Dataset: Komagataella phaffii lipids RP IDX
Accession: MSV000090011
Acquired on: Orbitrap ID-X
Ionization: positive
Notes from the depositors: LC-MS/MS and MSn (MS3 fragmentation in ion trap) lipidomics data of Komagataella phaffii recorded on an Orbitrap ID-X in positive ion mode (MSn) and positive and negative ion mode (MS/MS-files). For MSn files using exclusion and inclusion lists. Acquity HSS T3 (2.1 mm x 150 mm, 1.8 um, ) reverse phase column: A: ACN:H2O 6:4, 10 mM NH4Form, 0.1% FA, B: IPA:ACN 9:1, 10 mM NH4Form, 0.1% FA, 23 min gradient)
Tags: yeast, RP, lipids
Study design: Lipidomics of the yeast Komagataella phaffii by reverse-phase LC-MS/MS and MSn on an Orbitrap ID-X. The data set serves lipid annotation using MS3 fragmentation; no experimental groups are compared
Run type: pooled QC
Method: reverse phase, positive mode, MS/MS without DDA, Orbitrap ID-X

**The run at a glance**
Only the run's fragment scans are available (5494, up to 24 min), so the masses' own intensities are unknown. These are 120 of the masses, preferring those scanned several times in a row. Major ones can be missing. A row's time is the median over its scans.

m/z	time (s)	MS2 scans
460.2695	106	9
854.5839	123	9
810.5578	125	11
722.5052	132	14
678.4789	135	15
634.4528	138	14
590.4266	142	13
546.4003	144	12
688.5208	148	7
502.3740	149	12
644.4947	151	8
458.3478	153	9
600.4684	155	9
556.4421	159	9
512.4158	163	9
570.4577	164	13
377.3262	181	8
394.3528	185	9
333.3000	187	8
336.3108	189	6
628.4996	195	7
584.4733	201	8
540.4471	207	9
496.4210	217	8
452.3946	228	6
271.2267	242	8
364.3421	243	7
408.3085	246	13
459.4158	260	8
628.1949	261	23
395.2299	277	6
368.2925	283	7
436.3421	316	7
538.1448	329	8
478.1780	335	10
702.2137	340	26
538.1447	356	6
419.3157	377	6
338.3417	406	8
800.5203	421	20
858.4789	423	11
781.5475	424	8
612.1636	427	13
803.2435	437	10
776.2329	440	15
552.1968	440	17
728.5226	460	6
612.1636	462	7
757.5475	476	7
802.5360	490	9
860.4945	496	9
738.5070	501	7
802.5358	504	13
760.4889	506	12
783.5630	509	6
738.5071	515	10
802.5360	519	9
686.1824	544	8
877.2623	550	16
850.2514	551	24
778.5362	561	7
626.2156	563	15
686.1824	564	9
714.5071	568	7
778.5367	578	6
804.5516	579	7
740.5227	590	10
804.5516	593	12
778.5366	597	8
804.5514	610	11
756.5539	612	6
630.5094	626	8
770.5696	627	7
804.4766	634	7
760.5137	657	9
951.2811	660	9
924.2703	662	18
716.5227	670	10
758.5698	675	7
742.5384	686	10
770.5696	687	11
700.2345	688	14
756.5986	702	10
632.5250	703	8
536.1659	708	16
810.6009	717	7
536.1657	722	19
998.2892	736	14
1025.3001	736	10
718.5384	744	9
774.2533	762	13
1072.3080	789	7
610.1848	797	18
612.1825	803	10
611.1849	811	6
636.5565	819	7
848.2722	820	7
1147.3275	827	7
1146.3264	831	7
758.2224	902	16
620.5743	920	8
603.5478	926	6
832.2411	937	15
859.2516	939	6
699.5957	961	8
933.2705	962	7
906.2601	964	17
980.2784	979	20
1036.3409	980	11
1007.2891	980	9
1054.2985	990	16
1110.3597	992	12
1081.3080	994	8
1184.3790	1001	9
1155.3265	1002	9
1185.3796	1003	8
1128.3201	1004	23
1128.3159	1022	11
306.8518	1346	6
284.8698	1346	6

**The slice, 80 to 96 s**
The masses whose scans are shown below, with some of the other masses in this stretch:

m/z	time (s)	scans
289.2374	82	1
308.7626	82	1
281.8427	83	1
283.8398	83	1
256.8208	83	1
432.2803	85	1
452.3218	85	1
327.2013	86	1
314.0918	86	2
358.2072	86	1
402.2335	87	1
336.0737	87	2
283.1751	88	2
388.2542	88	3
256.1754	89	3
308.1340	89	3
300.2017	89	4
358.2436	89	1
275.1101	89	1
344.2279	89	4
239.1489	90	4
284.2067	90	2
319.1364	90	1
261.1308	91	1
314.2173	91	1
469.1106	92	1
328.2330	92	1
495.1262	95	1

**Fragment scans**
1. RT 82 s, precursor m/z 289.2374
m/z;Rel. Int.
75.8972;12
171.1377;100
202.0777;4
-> Ion C16H33O4+, likely [M+H]+ of C16H32O4; structure open. Confidence 0.87.
Chance of each structure for C16H32O4 [M+H]+:
  2-(2-butoxyethoxy)ethyl 2-ethyl-4-methylpentanoate, CCCCOCCOCCOC(=O)C(CC)CC(C)C (0.07)
  2-(2-butoxyethoxy)ethyl octanoate, CCCCCCCC(=O)OCCOCCOCCCC (0.04)
  none of these (0.89)
Fragment ions:
  171.1377 C10H19O2+

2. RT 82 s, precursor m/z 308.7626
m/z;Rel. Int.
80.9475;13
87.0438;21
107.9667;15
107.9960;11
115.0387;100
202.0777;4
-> Low-mass fragments fit 87.0438 C4H7O2+.

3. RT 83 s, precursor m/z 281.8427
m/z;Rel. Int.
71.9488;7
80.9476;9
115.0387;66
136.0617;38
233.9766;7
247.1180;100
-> Not annotated.

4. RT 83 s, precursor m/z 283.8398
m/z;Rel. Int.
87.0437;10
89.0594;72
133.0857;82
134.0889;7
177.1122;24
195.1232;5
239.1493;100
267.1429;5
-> Unassigned.

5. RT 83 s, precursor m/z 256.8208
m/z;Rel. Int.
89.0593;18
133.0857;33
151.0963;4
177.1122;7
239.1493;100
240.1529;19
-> Not annotated.

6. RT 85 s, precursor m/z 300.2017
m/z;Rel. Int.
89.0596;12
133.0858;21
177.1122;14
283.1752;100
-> Best structure, with high confidence: Hexaethylene glycol, OCCOCCOCCOCCOCCOCCO (C12H26O7, [M+NH4]+). Confidence 0.95. Likely class: Organooxygen compounds.
Chance of each structure for C12H26O7 [M+NH4]+:
  Hexaethylene glycol, OCCOCCOCCOCCOCCOCCO (0.95)
  none of these (0.05)
Fragment ions:
  283.1752 C12H27O7+
  133.0858 C6H13O3+
  89.0596 C4H9O2+

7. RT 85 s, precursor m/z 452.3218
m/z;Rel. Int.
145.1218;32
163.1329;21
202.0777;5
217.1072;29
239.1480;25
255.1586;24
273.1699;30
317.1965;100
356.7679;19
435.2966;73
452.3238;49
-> Tentative composition C22H46NO8+.

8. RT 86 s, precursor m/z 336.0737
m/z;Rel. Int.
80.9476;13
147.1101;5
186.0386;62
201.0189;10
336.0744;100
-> [M+Na]+ of C11H15N5O4S; best candidate, uncertain: 5'-Deoxy-5'-(methylsulfinyl)adenosine, C[S+]([O-])CC1OC(n2cnc3c(N)ncnc32)C(O)C1O. Confidence 0.67. Likely class: 5'-deoxyribonucleosides. Another ion of the same compound would help confirm this.
Fragment ions:
  336.0744 precursor
  201.0189 C6H10NaO4S+
  186.0386 C6H5N5NaO+

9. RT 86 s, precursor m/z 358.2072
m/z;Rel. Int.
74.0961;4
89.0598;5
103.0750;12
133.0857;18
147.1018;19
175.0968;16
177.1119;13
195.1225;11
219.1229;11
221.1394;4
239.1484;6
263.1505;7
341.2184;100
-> Low-mass fragments fit 147.1018 C7H15O3+, 133.0857 C6H13O3+, 103.0750 C5H11O2+. Possible markers: 133.0857 (polyethylene glycol unit).

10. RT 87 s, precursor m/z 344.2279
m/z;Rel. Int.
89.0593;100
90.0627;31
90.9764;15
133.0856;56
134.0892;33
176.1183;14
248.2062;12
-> [M+NH4]+ of C14H30O8, probably heptaethylene glycol, OCCOCCOCCOCCOCCOCCOCCO. Confidence 0.79. Likely class: Organooxygen compounds.
Chance of each structure for C14H30O8 [M+NH4]+:
  heptaethylene glycol, OCCOCCOCCOCCOCCOCCOCCO (0.79)
  none of these (0.21)
Fragment ions:
  176.1183 C12H16O+•
  133.0856 C6H13O3+
  89.0593 C4H9O2+

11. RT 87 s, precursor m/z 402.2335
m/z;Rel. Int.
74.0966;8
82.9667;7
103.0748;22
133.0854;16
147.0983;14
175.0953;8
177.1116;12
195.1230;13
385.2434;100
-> Low-mass fragments fit 133.0854 C6H13O3+, 103.0748 C5H11O2+, 74.0966 C4H12N+. Possible markers: 133.0854 (polyethylene glycol unit).

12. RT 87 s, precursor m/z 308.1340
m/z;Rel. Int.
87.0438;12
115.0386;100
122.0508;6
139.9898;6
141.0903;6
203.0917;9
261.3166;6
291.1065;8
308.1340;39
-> Ion C12H22NO8+, likely [M+NH4]+ of C12H18O8; structure open. Confidence 0.91.
Fragment ions:
  308.1340 precursor
  291.1065 C12H19O8+
  203.0917 C9H15O5+
  141.0903 C8H13O2+
  115.0386 C5H7O3+
  87.0438 C4H7O2+

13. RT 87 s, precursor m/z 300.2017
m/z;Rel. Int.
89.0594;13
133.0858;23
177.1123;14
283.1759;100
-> Ion formula C12H30NO7+; adduct and structure open.

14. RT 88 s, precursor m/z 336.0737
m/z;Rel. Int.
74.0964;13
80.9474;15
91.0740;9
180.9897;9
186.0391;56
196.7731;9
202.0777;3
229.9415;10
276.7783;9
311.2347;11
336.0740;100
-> [M+Na]+ of C11H15N5O4S; best candidate, uncertain: 5'-Deoxy-5'-(methylsulfinyl)adenosine, C[S+]([O-])CC1OC(n2cnc3c(N)ncnc32)C(O)C1O. Confidence 0.67. Likely class: 5'-deoxyribonucleosides. Another ion of the same compound would help confirm this.
Fragment ions:
  336.0740 precursor
  186.0391 C6H5N5NaO+
  74.0964 C4H12N+

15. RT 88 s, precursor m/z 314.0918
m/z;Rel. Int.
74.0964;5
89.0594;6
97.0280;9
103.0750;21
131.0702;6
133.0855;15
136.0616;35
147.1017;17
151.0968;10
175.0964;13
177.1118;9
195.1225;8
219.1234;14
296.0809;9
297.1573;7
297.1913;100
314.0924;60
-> Comes out with scan 8, and the two masses fit one molecule, C11H15N5O4S, as [M+Na]+ there and [M+H]+ here. So this ion is probably C11H16N5O4S+.

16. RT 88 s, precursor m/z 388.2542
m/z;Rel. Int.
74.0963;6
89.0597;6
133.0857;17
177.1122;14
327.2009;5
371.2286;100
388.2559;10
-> Ion formula C16H38NO9+; adduct and structure open.

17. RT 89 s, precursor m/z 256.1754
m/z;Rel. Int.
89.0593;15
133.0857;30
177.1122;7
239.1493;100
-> [M+NH4]+ of C10H22O6, probably pentaethylene glycol, OCCOCCOCCOCCOCCO. Confidence 0.90. Likely class: Organooxygen compounds.
Chance of each structure for C10H22O6 [M+NH4]+:
  pentaethylene glycol, OCCOCCOCCOCCOCCO (0.90)
  none of these (0.10)
Fragment ions:
  239.1493 C10H23O6+
  177.1122 C8H17O4+
  133.0857 C6H13O3+
  89.0593 C4H9O2+

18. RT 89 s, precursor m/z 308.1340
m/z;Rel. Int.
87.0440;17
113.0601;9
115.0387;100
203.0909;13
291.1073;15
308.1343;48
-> Ion C12H22NO8+, likely [M+NH4]+ of C12H18O8; structure open. Confidence 0.92.
Fragment ions:
  308.1343 precursor
  291.1073 C12H19O8+
  203.0909 C9H15O5+
  115.0387 C5H7O3+
  113.0601 C6H9O2+
  87.0440 C4H7O2+

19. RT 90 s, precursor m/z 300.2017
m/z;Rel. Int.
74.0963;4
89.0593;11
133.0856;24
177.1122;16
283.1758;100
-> Ion formula C12H30NO7+; adduct and structure open.

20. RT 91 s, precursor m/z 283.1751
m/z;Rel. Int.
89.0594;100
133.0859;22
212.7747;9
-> Elutes with scan 6, and together they fit one molecule, C12H26O7, as [M+NH4]+ there and [M+H]+ here. [M+H]+ of C12H26O7, probably Hexaethylene glycol, OCCOCCOCCOCCOCCOCCO. Confidence 0.76. Likely class: Organooxygen compounds.
Chance of each structure for C12H26O7 [M+H]+:
  Hexaethylene glycol, OCCOCCOCCOCCOCCOCCO (0.76)
  none of these (0.24)
Fragment ions:
  133.0859 C6H13O3+
  89.0594 C4H9O2+

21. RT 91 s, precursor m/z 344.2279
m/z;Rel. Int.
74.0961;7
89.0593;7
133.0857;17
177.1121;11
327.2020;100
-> Ion formula C14H34NO8+; adduct and structure open.

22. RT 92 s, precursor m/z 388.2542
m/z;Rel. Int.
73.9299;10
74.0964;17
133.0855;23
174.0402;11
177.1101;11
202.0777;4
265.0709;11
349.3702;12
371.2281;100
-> Tentative composition C16H38NO9+.

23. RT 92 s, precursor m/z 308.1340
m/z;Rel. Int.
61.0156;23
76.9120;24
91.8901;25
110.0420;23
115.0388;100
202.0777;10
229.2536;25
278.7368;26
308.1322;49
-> Ion formula C12H22NO8+; adduct and structure open. This scan alone may not settle the call. Confidence 0.95.
Fragment ions:
  308.1322 precursor
  115.0388 C5H7O3+

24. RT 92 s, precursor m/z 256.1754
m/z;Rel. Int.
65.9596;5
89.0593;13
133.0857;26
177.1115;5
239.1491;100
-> [M+NH4]+ of C10H22O6, probably pentaethylene glycol, OCCOCCOCCOCCOCCO. Confidence 0.88. Likely class: Organooxygen compounds.
Chance of each structure for C10H22O6 [M+NH4]+:
  pentaethylene glycol, OCCOCCOCCOCCOCCO (0.88)
  none of these (0.12)
Fragment ions:
  239.1491 C10H23O6+
  177.1115 C8H17O4+
  133.0857 C6H13O3+
  89.0593 C4H9O2+

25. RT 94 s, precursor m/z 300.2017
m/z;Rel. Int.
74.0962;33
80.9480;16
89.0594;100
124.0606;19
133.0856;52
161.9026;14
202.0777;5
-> Tentative composition C12H30NO7+. Confidence 0.85.
Fragment ions:
  133.0856 C6H13O3+
  89.0594 C4H9O2+

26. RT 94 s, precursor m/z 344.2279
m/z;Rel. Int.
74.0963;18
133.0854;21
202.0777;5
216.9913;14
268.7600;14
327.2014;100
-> [M+NH4]+ of C14H30O8; best candidate, uncertain: heptaethylene glycol, OCCOCCOCCOCCOCCOCCOCCO. Confidence 0.65.
Chance of each structure for C14H30O8 [M+NH4]+:
  heptaethylene glycol, OCCOCCOCCOCCOCCOCCOCCO (0.65)
  none of these (0.35)
Fragment ions:
  327.2014 C14H31O8+
  133.0854 C6H13O3+

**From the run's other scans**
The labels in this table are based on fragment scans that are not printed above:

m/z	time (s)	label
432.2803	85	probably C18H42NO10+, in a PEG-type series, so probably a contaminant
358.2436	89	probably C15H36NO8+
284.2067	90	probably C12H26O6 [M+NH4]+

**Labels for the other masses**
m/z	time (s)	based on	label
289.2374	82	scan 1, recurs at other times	probably C16H32O4 [M+H]+ (perhaps background, or a peak's tail)
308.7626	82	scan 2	unassigned
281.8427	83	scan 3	unassigned
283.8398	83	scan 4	unassigned
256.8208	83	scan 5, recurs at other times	unassigned (perhaps background, or a peak's tail)
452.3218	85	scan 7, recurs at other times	tentatively C22H46NO8+ (perhaps background, or a peak's tail)
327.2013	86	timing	probably [M+H]+ of the molecule that gives 344.2279 (likely heptaethylene glycol), usually a lab contaminant
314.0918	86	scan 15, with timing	probably [M+H]+ of the molecule that gives 336.0737 (tentatively 5'-Deoxy-5'-(methylsulfinyl)adenosine)
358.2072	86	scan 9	unassigned
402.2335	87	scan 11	unassigned
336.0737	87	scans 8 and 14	tentatively 5'-Deoxy-5'-(methylsulfinyl)adenosine, C11H15N5O4S [M+Na]+
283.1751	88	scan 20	likely Hexaethylene glycol, C12H26O7 [M+H]+, usually a lab contaminant
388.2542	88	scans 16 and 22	probably C16H38NO9+, in a PEG-type series, so probably a contaminant
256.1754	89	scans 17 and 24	likely pentaethylene glycol, C10H22O6 [M+NH4]+, usually a lab contaminant
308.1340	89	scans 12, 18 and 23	probably C12H18O8 [M+NH4]+
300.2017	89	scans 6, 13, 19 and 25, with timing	probably [M+NH4]+ of the molecule that gives 283.1751 (likely Hexaethylene glycol), usually a lab contaminant
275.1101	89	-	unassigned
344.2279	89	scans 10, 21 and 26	likely heptaethylene glycol, C14H30O8 [M+NH4]+, usually a lab contaminant
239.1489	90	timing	probably [M+H]+ of the molecule that gives 256.1754 (likely pentaethylene glycol), usually a lab contaminant
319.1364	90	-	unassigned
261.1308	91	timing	probably [M+Na]+ of the molecule that gives 256.1754 (likely pentaethylene glycol), usually a lab contaminant
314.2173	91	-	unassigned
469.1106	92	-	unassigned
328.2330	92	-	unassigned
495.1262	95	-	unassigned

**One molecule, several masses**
- At 87 s, 2 masses probably come from one molecule, tentatively 5'-Deoxy-5'-(methylsulfinyl)adenosine (C11H15N5O4S): 336.0737 [M+Na]+ and 314.0918 [M+H]+.
- At 88 s, 2 masses probably come from one molecule, likely Hexaethylene glycol (C12H26O7), usually a lab contaminant: 283.1751 [M+H]+ and 300.2017 [M+NH4]+.
- At 89 s, 3 masses probably come from one molecule, likely pentaethylene glycol (C10H22O6), usually a lab contaminant: 256.1754 [M+NH4]+, 239.1489 [M+H]+ and 261.1308 [M+Na]+.
- At 89 s, 2 masses probably come from one molecule, likely heptaethylene glycol (C14H30O8), usually a lab contaminant: 344.2279 [M+NH4]+ and 327.2013 [M+H]+.